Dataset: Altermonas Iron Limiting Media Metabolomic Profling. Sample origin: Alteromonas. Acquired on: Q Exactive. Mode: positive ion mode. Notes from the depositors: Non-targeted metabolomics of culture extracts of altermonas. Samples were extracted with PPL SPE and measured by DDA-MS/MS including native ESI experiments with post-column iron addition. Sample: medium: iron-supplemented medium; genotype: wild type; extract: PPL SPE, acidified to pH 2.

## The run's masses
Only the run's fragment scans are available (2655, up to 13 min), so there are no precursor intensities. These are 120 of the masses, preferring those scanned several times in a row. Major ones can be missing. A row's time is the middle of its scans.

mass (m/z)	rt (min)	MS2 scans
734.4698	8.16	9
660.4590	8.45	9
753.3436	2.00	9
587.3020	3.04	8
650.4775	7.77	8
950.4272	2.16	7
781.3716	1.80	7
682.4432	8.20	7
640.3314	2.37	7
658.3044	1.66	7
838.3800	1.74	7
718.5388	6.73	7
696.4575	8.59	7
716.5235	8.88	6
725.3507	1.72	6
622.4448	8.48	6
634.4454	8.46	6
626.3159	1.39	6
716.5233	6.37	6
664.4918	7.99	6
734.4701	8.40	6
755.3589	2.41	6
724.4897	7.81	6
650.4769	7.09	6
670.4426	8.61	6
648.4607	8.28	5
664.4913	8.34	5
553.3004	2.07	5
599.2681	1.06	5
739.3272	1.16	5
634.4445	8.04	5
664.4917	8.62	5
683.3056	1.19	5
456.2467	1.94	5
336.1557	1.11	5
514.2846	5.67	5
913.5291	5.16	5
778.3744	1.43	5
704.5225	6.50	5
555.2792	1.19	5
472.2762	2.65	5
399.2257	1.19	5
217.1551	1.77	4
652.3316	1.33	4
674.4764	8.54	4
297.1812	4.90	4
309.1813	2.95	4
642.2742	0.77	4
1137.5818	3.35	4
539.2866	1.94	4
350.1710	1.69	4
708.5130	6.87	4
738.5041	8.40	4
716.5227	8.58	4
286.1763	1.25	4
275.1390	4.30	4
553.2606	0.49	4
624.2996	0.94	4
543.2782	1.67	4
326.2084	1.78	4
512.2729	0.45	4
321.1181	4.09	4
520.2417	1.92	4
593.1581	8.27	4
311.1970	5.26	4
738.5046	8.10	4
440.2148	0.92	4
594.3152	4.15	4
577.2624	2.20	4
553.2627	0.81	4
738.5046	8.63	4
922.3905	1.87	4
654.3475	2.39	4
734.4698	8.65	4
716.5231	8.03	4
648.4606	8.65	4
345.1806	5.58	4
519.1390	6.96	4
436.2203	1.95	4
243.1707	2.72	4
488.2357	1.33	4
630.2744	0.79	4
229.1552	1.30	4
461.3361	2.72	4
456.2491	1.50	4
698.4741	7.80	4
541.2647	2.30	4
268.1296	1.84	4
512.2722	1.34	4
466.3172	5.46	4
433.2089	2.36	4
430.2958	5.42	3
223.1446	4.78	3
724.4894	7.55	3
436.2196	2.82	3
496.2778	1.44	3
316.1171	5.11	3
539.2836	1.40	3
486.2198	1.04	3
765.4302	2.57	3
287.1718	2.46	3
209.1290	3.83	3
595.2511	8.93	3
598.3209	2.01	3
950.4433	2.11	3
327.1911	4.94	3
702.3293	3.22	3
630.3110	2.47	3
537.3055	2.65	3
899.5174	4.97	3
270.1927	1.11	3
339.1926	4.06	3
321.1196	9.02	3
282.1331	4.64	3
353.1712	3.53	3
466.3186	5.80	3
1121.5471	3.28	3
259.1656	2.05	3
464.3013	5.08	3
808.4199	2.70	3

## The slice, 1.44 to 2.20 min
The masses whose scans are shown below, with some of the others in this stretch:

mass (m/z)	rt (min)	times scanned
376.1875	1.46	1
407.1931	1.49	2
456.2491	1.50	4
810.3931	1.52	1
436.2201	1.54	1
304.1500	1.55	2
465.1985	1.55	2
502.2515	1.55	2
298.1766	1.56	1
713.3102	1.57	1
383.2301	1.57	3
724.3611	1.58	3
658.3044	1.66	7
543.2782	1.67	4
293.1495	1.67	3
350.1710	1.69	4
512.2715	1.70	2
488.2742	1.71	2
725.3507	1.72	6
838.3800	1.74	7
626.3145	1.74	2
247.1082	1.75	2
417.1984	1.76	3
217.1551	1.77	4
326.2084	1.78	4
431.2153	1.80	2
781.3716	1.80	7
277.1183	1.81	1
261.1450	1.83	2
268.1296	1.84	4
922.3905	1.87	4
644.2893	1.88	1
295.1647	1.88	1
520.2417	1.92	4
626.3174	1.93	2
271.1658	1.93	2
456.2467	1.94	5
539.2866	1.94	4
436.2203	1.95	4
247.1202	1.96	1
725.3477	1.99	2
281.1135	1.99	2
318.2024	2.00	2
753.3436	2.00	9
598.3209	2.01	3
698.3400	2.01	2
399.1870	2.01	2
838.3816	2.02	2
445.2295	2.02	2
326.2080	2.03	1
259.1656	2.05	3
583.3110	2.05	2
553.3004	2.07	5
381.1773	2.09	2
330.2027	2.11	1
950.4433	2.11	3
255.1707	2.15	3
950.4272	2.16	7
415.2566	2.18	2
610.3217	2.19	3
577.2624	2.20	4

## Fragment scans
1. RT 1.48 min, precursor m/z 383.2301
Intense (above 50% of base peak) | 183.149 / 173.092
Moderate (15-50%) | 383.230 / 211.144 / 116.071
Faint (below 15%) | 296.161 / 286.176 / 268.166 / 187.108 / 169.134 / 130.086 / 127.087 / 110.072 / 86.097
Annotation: Ion formula C18H31N4O5+; adduct and structure open. May be an in-source fragment. (p = 1.00).
Assigned peaks:
- 383.230: precursor
- 296.161: C14H22N3O4+ (loss of C4H9NO)
- 286.176: C13H24N3O4+ (loss of C5H7NO)
- 268.166: C13H22N3O3+
- 211.144: C11H19N2O2+
- 187.108: C8H15N2O3+
- 183.149: C10H19N2O+
- 173.092: C7H13N2O3+
- 116.071: C5H10NO2+
- 86.097: C5H12N+

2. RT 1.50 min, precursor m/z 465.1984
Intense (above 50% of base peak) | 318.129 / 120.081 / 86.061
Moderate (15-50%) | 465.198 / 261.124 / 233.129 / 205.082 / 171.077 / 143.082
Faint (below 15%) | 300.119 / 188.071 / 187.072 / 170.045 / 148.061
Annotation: Ion C21H29N4O8+, likely [M+H]+ of C21H28N4O8; structure open. (p = 1.00). Likely class: Carboxylic acids and derivatives.
Possible structures for C21H28N4O8 [M+H]+ (probability):
- NC(Cc1ccccc1)C(=O)N1CC(O)CC1C(=O)NCC(=O)NC(CCC(=O)O)C(=O)O (in silico) 0.21
- not listed 0.79
Assigned peaks:
- 465.198: precursor
- 318.129: C12H20N3O7+
- 300.119: C12H18N3O6+
- 261.124: C14H17N2O3+
- 233.129: C13H17N2O2+
- 205.082: C7H13N2O5+
- 188.071: C11H10NO2+
- 187.072: C7H11N2O4+
- 171.077: C7H11N2O3+
- 170.045: C7H8NO4+
- 148.061: C5H10NO4+
- 143.082: C6H11N2O2+
- 120.081: C8H10N+
- 86.061: C4H8NO+

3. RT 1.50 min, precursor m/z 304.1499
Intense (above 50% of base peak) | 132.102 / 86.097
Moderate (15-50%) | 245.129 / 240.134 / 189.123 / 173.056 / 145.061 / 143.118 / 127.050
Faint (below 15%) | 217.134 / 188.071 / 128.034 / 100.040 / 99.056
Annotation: Ion C12H22N3O6+, likely [M+H]+ of C12H21N3O6; structure open. (p = 1.00). Likely class: Polypeptides.
Possible structures for C12H21N3O6 [M+H]+ (probability):
- Asp-Gly-Leu, CC(C)CC(NC(=O)CNC(=O)C(N)CC(=O)O)C(=O)O 0.17
- Asp-Gly-Ile, CCC(C)C(NC(=O)CNC(=O)C(N)CC(=O)O)C(=O)O 0.09
- not listed 0.74
Assigned peaks:
- 240.134: C11H18N3O3+ (loss of CH2O2 + H2O)
- 189.123: C8H17N2O3+
- 188.071: C11H10NO2+
- 173.056: C6H9N2O4+
- 145.061: C5H9N2O3+
- 143.118: C7H15N2O+
- 132.102: C6H14NO2+
- 128.034: C5H6NO3+
- 127.050: C5H7N2O2+
- 100.040: C4H6NO2+
- 99.056: C4H7N2O+
- 86.097: C5H12N+

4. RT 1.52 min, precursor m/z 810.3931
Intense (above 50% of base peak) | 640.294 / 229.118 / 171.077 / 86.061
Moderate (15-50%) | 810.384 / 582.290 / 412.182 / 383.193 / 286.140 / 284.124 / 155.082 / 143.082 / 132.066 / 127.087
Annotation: Small ions: 171.077 C7H11N2O3+, 155.082 C7H11N2O2+, 143.082 C6H11N2O2+, 132.066 C5H10NO3+, 127.087 C6H11N2O+, 86.061 C4H8NO+. No formula scored well. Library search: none.

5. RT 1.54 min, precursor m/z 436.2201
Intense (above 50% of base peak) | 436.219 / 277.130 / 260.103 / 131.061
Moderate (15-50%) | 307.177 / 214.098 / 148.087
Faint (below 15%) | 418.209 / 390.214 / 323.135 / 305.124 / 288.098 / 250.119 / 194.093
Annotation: Ion C20H30N5O6+, likely [M+H]+ of C20H29N5O6; structure open. (p = 0.96).
Assigned peaks:
- 436.219: precursor
- 418.209: C20H28N5O5+ (loss of H2O)
- 390.214: C19H28N5O4+ (loss of CH2O2)
- 323.135: C14H19N4O5+
- 307.177: C15H23N4O3+
- 305.124: C14H17N4O4+
- 288.098: C14H14N3O4+
- 277.130: C13H17N4O3+
- 260.103: C13H14N3O3+
- 250.119: C12H16N3O3+
- 214.098: C12H12N3O+
- 194.093: C9H12N3O2+
- 148.087: C8H10N3+
- 131.061: C8H7N2+

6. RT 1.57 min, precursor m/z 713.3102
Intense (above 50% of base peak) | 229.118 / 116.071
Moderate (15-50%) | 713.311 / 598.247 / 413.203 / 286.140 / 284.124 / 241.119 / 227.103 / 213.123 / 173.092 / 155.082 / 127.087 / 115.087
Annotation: Tentative composition C29H45N8O13+. This ion alone may not settle the call. (p = 0.69).
Assigned peaks:
- 713.311: precursor
- 598.247: C24H36N7O11+
- 286.140: C12H20N3O5+
- 284.124: C12H18N3O5+
- 241.119: C11H17N2O4+
- 229.118: C10H17N2O4+
- 227.103: C10H15N2O4+
- 213.123: C10H17N2O3+
- 173.092: C7H13N2O3+
- 155.082: C7H11N2O2+
- 127.087: C6H11N2O+
- 116.071: C5H10NO2+
- 115.087: C5H11N2O+

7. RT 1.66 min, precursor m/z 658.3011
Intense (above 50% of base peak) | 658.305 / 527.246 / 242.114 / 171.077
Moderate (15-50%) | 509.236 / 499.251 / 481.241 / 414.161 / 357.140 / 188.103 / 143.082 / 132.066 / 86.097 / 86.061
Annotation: Ion C27H44N7O12+, likely [M+H]+ of C27H43N7O12; structure open. (p = 0.81).
Assigned peaks:
- 658.305: precursor
- 527.246: C22H35N6O9+
- 242.114: C10H16N3O4+
- 188.103: C7H14N3O3+
- 171.077: C7H11N2O3+
- 143.082: C6H11N2O2+
- 132.066: C5H10NO3+
- 86.097: C5H12N+
- 86.061: C4H8NO+

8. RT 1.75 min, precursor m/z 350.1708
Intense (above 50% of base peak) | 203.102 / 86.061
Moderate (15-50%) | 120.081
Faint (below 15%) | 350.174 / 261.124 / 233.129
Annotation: Ion C17H24N3O5+, likely [M+H]+ of C17H23N3O5; structure open. (p = 1.00). Likely class: Carboxylic acids and derivatives.
Possible structures for C17H23N3O5 [M+H]+ (probability):
- CC(NC(=O)C1CC(O)CN1C(=O)C(N)Cc1ccccc1)C(=O)O (in silico) 0.20
- not listed 0.80
Assigned peaks:
- 350.174: precursor
- 261.124: C14H17N2O3+ (loss of C3H7NO2)
- 233.129: C13H17N2O2+
- 203.102: C8H15N2O4+
- 120.081: C8H10N+
- 86.061: C4H8NO+

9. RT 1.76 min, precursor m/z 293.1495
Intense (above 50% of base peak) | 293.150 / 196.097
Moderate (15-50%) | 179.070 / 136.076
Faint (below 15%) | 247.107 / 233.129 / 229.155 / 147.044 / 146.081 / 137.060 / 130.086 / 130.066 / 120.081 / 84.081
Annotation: Ion C15H21N2O4+, likely [M+H]+ of C15H20N2O4; structure open. (p = 0.82).
Assigned peaks:
- 293.150: precursor
- 247.107: C13H15N2O3+ (loss of C2H6O)
- 233.129: C13H17N2O2+ (loss of C2H4O2)
- 196.097: C10H14NO3+ (loss of C5H7NO)
- 179.070: C10H11O3+
- 146.081: C6H12NO3+
- 137.060: C8H9O2+
- 136.076: C8H10NO+
- 130.086: C6H12NO2+
- 120.081: C8H10N+
- 84.081: C5H10N+

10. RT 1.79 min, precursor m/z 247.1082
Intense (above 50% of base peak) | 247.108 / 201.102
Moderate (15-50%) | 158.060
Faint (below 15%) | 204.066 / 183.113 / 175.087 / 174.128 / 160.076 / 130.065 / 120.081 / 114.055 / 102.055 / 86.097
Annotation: Ion C13H15N2O3+, likely [M+H]+ of C13H14N2O3; structure open. (p = 0.86). Likely class: Carboxylic acids and derivatives.
Assigned peaks:
- 247.108: precursor
- 201.102: C12H13N2O+ (loss of CH2O2)
- 175.087: C10H11N2O+ (loss of C3H4O2)
- 160.076: C10H10NO+ (loss of C3H5NO2)
- 158.060: C10H8NO+ (loss of C3H7NO2)
- 130.065: C9H8N+
- 120.081: C8H10N+
- 102.055: C4H8NO2+

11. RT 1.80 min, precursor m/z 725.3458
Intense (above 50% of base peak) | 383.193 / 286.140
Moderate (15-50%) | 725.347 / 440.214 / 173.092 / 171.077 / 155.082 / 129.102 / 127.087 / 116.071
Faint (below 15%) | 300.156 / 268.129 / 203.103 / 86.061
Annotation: Small ions: 173.092 C7H13N2O3+, 171.077 C7H11N2O3+, 129.102 C6H13N2O+, 127.087 C6H11N2O+, 116.071 C5H10NO2+, 86.061 C4H8NO+. Candidate ion formulas, none certain: C30H53N4O16+, score 0.25. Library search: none.

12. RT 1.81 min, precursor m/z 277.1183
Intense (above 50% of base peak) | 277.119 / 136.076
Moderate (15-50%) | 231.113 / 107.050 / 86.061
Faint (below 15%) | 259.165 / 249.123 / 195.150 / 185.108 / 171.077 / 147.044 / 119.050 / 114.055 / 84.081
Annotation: Ion formula C14H17N2O4+; adduct and structure open. May be an in-source fragment. (p = 1.00).
Assigned peaks:
- 277.119: precursor
- 249.123: C13H17N2O3+ (loss of CO)
- 231.113: C13H15N2O2+ (loss of CH2O2)
- 185.108: C12H13N2+ (loss of C2H4O4)
- 171.077: C7H11N2O3+
- 147.044: C9H7O2+
- 136.076: C8H10NO+
- 119.050: C8H7O+
- 114.055: C5H8NO2+
- 107.050: C7H7O+
- 86.061: C4H8NO+
- 84.081: C5H10N+

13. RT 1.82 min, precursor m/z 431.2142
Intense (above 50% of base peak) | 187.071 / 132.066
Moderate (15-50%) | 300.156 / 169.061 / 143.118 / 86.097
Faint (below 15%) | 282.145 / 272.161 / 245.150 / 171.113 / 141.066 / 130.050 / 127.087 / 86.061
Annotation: Ion C18H31N4O8+, likely [M+H]+ of C18H30N4O8; structure open. (p = 0.94).
Assigned peaks:
- 300.156: C13H22N3O5+
- 282.145: C13H20N3O4+
- 272.161: C12H22N3O4+
- 245.150: C11H21N2O4+
- 187.071: C7H11N2O4+
- 171.113: C8H15N2O2+
- 169.061: C7H9N2O3+
- 143.118: C7H15N2O+
- 141.066: C6H9N2O2+
- 132.066: C5H10NO3+
- 130.050: C5H8NO3+
- 127.087: C6H11N2O+
- 86.097: C5H12N+
- 86.061: C4H8NO+

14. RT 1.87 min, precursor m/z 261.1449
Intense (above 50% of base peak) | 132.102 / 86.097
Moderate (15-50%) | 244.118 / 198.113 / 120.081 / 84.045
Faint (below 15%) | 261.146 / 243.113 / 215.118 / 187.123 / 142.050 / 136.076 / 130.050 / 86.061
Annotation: Tentatively gamma-Glutamylleucine, CC(C)CC(NC(=O)CCC(N)C(=O)O)C(=O)O or a related isomer (C11H20N2O5, [M+H]+). (p = 0.56). Likely class: Carboxylic acids and derivatives.
Assigned peaks:
- 261.146: precursor
- 244.118: C11H18NO5+ (loss of NH3)
- 198.113: C10H16NO3+ (loss of CH5NO2)
- 132.102: C6H14NO2+
- 130.050: C5H8NO3+
- 120.081: C8H10N+
- 86.097: C5H12N+
- 86.061: C4H8NO+
- 84.045: C4H6NO+

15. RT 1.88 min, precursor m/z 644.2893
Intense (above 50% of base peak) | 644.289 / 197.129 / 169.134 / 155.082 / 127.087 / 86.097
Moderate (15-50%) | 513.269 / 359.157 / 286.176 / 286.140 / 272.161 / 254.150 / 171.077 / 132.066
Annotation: Tentative composition C26H42N7O12+. This ion alone may not settle the call. (p = 0.56).
Assigned peaks:
- 644.289: precursor
- 286.176: C13H24N3O4+
- 286.140: C12H20N3O5+
- 272.161: C12H22N3O4+
- 254.150: C12H20N3O3+
- 197.129: C10H17N2O2+
- 171.077: C7H11N2O3+
- 169.134: C9H17N2O+
- 155.082: C7H11N2O2+
- 132.066: C5H10NO3+
- 127.087: C6H11N2O+
- 86.097: C5H12N+

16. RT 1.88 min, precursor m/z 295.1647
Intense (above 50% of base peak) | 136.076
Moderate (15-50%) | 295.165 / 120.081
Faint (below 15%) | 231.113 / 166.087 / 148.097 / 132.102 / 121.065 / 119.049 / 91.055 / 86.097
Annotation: H-Tyr-Leu-OH, C15H22N2O4, [M+H]+, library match (level 2). SMILES CC(C)CC(NC(=O)C(N)Cc1ccc(O)cc1)C(=O)O The isomer H-Tyr-Ile-OH (CCC(C)C(NC(=O)C(N)Cc1ccc(O)cc1)C(=O)O) fits about as well.
Assigned peaks:
- 295.165: precursor
- 166.087: C9H12NO2+
- 136.076: C8H10NO+
- 132.102: C6H14NO2+
- 121.065: C8H9O+
- 120.081: C8H10N+
- 119.049: C8H7O+
- 91.055: C7H7+
- 86.097: C5H12N+

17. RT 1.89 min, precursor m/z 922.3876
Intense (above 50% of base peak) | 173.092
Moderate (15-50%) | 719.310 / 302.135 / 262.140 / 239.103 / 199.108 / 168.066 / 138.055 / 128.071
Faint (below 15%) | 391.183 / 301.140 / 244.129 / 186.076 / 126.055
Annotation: Formula C37H59N7O20, ion [M+H]+. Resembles (NAG)(anNAM)-AemA (CC(=O)NC1C(OC2C3COC(O3)C(NC(C)=O)C2OC(C)C(=O)NC(C)C(=O)NC(CCC(=O)NC(CCCC(N)C(=O)O)C(=O)NC(C)C(=O)O)C(=O)O)OC(CO)C(O)C1O) but not peak for peak; possibly an isomer.
Assigned peaks:
- 302.135: C12H20N3O6+
- 301.140: C13H21N2O6+
- 262.140: C10H20N3O5+
- 244.129: C10H18N3O4+
- 239.103: C11H15N2O4+
- 199.108: C9H15N2O3+
- 186.076: C8H12NO4+
- 173.092: C7H13N2O3+
- 168.066: C8H10NO3+
- 138.055: C7H8NO2+
- 128.071: C6H10NO2+
- 126.055: C6H8NO2+

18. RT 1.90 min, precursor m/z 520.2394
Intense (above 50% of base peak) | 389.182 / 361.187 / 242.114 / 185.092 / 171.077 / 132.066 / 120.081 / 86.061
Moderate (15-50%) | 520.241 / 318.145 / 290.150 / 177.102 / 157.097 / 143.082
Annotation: Ion C24H34N5O8+, likely [M+H]+ of C24H33N5O8; structure open. (p = 0.97).
Possible structures for C24H33N5O8 [M+H]+ (probability):
- CC(N)C(=O)N1CC(O)CC1C(=O)NCC(=O)NC(Cc1ccccc1)C(=O)N1CC(O)CC1C(=O)O (in silico) 0.17
- not listed 0.83
Assigned peaks:
- 520.241: precursor
- 389.182: C19H25N4O5+
- 318.145: C16H20N3O4+
- 290.150: C15H20N3O3+
- 242.114: C10H16N3O4+
- 185.092: C8H13N2O3+
- 177.102: C10H13N2O+
- 171.077: C7H11N2O3+
- 157.097: C7H13N2O2+
- 143.082: C6H11N2O2+
- 132.066: C5H10NO3+
- 120.081: C8H10N+
- 86.061: C4H8NO+

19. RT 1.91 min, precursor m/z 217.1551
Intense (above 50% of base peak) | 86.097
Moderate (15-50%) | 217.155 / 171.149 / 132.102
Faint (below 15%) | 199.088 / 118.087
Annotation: Ion C10H21N2O3+, likely [M+H]+ of C10H20N2O3; structure open. (p = 0.98). Likely class: Carboxylic acids and derivatives.
Assigned peaks:
- 217.155: precursor
- 171.149: C9H19N2O+ (loss of CH2O2)
- 132.102: C6H14NO2+ (loss of C4H7NO)
- 118.087: C5H12NO2+ (loss of C5H9NO)
- 86.097: C5H12N+

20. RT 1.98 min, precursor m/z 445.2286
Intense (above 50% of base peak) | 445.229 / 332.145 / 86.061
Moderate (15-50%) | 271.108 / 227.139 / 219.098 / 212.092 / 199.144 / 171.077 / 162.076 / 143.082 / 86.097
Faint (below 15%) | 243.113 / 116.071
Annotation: Ion C19H33N4O8+, likely [M+H]+ of C19H32N4O8; structure open. (p = 0.99).
Assigned peaks:
- 445.229: precursor
- 332.145: C13H22N3O7+
- 243.113: C14H15N2O2+
- 227.139: C11H19N2O3+
- 219.098: C8H15N2O5+
- 212.092: C10H14NO4+
- 199.144: C10H19N2O2+
- 171.077: C7H11N2O3+
- 162.076: C6H12NO4+
- 143.082: C6H11N2O2+
- 116.071: C5H10NO2+
- 86.097: C5H12N+
- 86.061: C4H8NO+

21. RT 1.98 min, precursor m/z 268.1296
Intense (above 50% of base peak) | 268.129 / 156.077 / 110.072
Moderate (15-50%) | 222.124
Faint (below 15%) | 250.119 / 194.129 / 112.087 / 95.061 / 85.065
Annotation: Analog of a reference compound (CCC(=O)NC(Cc1c[nH]cn1)C(=O)O); mass difference +56.0262, +C3H4O. 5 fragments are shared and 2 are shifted. Formula C12H17N3O4, [M+H]+.
Assigned peaks:
- 268.129: precursor
- 250.119: C12H16N3O3+ (loss of H2O)
- 222.124: C11H16N3O2+ (loss of CH2O2)
- 156.077: C6H10N3O2+
- 112.087: C5H10N3+
- 110.072: C5H8N3+
- 95.061: C5H7N2+

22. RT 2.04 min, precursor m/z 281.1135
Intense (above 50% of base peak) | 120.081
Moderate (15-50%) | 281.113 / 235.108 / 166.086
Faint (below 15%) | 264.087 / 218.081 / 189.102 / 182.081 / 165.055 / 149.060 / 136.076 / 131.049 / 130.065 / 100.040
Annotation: Level 3: C13H16N2O5 | [M+H]+ | Asp-Phe or isomer | NC(CC(=O)O)C(O)=NC(Cc1ccccc1)C(=O)O.
Assigned peaks:
- 281.113: precursor
- 235.108: C12H15N2O3+ (loss of CH2O2)
- 166.086: C9H12NO2+
- 149.060: C9H9O2+
- 131.049: C9H7O+
- 130.065: C9H8N+
- 120.081: C8H10N+

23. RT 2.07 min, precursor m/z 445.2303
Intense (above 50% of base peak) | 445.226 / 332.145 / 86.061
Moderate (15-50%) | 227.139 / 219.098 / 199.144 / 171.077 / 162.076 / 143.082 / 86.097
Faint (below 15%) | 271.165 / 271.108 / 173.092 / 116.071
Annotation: Small ions: 173.092 C7H13N2O3+, 171.077 C7H11N2O3+, 143.082 C6H11N2O2+, 116.071 C5H10NO2+, 86.097 C5H12N+, 86.061 C4H8NO+. Possible markers: 86.097 (leucine or isoleucine immonium). Candidate ion formulas, none certain: C19H33N4O8+, score 0.48. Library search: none.

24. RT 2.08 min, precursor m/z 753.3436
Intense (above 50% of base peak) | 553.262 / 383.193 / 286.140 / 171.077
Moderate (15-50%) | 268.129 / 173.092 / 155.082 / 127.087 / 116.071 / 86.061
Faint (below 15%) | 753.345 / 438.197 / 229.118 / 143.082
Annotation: Tentative composition C32H49N8O13+. (p = 0.54).
Assigned peaks:
- 753.345: precursor
- 286.140: C12H20N3O5+
- 268.129: C12H18N3O4+
- 229.118: C10H17N2O4+
- 173.092: C7H13N2O3+
- 171.077: C7H11N2O3+
- 155.082: C7H11N2O2+
- 143.082: C6H11N2O2+
- 127.087: C6H11N2O+
- 116.071: C5H10NO2+
- 86.061: C4H8NO+

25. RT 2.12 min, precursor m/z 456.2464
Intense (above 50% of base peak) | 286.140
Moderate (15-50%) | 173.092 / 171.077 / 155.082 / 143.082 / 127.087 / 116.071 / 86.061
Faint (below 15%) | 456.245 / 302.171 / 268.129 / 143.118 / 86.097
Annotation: Ion C20H34N5O7+, likely [M+H]+ of C20H33N5O7; structure open. (p = 0.98). Likely class: Carboxylic acids and derivatives.
Assigned peaks:
- 456.245: precursor
- 302.171: C13H24N3O5+
- 286.140: C12H20N3O5+
- 173.092: C7H13N2O3+
- 171.077: C7H11N2O3+
- 155.082: C7H11N2O2+
- 143.118: C7H15N2O+
- 143.082: C6H11N2O2+
- 127.087: C6H11N2O+
- 116.071: C5H10NO2+
- 86.097: C5H12N+
- 86.061: C4H8NO+

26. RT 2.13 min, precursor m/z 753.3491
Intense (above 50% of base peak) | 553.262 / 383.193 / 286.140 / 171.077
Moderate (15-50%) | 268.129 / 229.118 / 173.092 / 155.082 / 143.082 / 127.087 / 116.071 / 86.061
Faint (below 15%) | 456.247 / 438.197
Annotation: Small ions: 173.092 C7H13N2O3+, 171.077 C7H11N2O3+, 155.082 C7H11N2O2+, 143.082 C6H11N2O2+, 127.087 C6H11N2O+, 116.071 C5H10NO2+, 86.061 C4H8NO+. No formula scored well. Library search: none.

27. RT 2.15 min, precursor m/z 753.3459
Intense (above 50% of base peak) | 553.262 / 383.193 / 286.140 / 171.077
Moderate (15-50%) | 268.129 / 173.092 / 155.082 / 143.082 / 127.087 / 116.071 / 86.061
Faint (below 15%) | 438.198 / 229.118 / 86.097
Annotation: Tentative composition C32H49N8O13+. (p = 0.54).
Assigned peaks:
- 286.140: C12H20N3O5+
- 268.129: C12H18N3O4+
- 229.118: C10H17N2O4+
- 173.092: C7H13N2O3+
- 171.077: C7H11N2O3+
- 155.082: C7H11N2O2+
- 143.082: C6H11N2O2+
- 127.087: C6H11N2O+
- 116.071: C5H10NO2+
- 86.097: C5H12N+
- 86.061: C4H8NO+

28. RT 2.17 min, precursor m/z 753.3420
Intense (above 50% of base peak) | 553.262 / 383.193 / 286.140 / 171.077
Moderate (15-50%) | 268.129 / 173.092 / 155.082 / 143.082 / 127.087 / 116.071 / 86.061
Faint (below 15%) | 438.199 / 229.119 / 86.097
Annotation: Tentative composition C32H49N8O13+. (p = 0.54).
Assigned peaks:
- 286.140: C12H20N3O5+
- 268.129: C12H18N3O4+
- 229.119: C10H17N2O4+
- 173.092: C7H13N2O3+
- 171.077: C7H11N2O3+
- 155.082: C7H11N2O2+
- 143.082: C6H11N2O2+
- 127.087: C6H11N2O+
- 116.071: C5H10NO2+
- 86.097: C5H12N+
- 86.061: C4H8NO+

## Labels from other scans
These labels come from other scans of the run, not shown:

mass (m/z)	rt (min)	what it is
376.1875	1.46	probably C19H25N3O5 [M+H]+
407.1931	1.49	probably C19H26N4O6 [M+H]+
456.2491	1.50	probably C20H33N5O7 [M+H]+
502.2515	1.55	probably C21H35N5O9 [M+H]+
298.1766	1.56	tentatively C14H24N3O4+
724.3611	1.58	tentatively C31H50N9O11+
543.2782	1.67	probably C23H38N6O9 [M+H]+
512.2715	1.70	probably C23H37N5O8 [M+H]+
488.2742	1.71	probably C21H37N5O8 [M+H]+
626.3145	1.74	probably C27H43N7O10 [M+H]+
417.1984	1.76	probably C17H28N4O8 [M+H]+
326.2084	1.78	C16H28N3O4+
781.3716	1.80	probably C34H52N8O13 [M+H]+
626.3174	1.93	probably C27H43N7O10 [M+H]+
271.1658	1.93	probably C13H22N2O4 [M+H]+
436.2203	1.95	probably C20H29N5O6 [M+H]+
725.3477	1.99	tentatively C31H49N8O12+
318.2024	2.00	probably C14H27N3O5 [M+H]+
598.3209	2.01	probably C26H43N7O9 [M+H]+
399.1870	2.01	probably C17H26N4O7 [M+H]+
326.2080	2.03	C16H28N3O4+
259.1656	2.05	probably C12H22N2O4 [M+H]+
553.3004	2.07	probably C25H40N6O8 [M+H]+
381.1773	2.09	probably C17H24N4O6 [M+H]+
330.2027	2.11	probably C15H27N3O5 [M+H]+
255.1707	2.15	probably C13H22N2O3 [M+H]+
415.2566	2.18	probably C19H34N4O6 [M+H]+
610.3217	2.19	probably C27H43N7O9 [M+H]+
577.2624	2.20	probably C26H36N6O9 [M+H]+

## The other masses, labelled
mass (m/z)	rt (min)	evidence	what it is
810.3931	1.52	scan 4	unlabelled
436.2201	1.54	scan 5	probably C20H29N5O6 [M+H]+
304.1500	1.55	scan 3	probably C12H21N3O6 [M+H]+
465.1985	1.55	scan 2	probably C21H28N4O8 [M+H]+
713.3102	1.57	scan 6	tentatively C29H45N8O13+
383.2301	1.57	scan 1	C18H31N4O5+
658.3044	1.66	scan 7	probably C27H43N7O12 [M+H]+
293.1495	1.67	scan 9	probably C15H20N2O4 [M+H]+
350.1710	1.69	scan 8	probably C17H23N3O5 [M+H]+
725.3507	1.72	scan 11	unlabelled
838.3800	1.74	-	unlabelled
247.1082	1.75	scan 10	probably C13H14N2O3 [M+H]+
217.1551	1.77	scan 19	probably C10H20N2O3 [M+H]+
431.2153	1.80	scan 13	probably C18H30N4O8 [M+H]+
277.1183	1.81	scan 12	C14H17N2O4+
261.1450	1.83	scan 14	tentatively gamma-Glutamylleucine or an isomer, C11H20N2O5 [M+H]+
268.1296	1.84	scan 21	probably C12H17N3O4 [M+H]+
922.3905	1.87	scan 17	tentatively (NAG)(anNAM)-AemA or an isomer, C37H59N7O20 [M+H]+
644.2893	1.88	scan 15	tentatively C26H42N7O12+
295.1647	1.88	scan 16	putatively H-Tyr-Leu-OH or an isomer, C15H22N2O4 [M+H]+
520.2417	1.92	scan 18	probably C24H33N5O8 [M+H]+
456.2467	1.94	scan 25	probably C20H33N5O7 [M+H]+
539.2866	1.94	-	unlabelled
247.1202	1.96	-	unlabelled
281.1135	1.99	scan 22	tentatively Asp-Phe or an isomer, C13H16N2O5 [M+H]+
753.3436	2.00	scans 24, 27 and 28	tentatively C32H49N8O13+
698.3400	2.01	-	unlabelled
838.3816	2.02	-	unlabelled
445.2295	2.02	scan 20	probably C19H32N4O8 [M+H]+
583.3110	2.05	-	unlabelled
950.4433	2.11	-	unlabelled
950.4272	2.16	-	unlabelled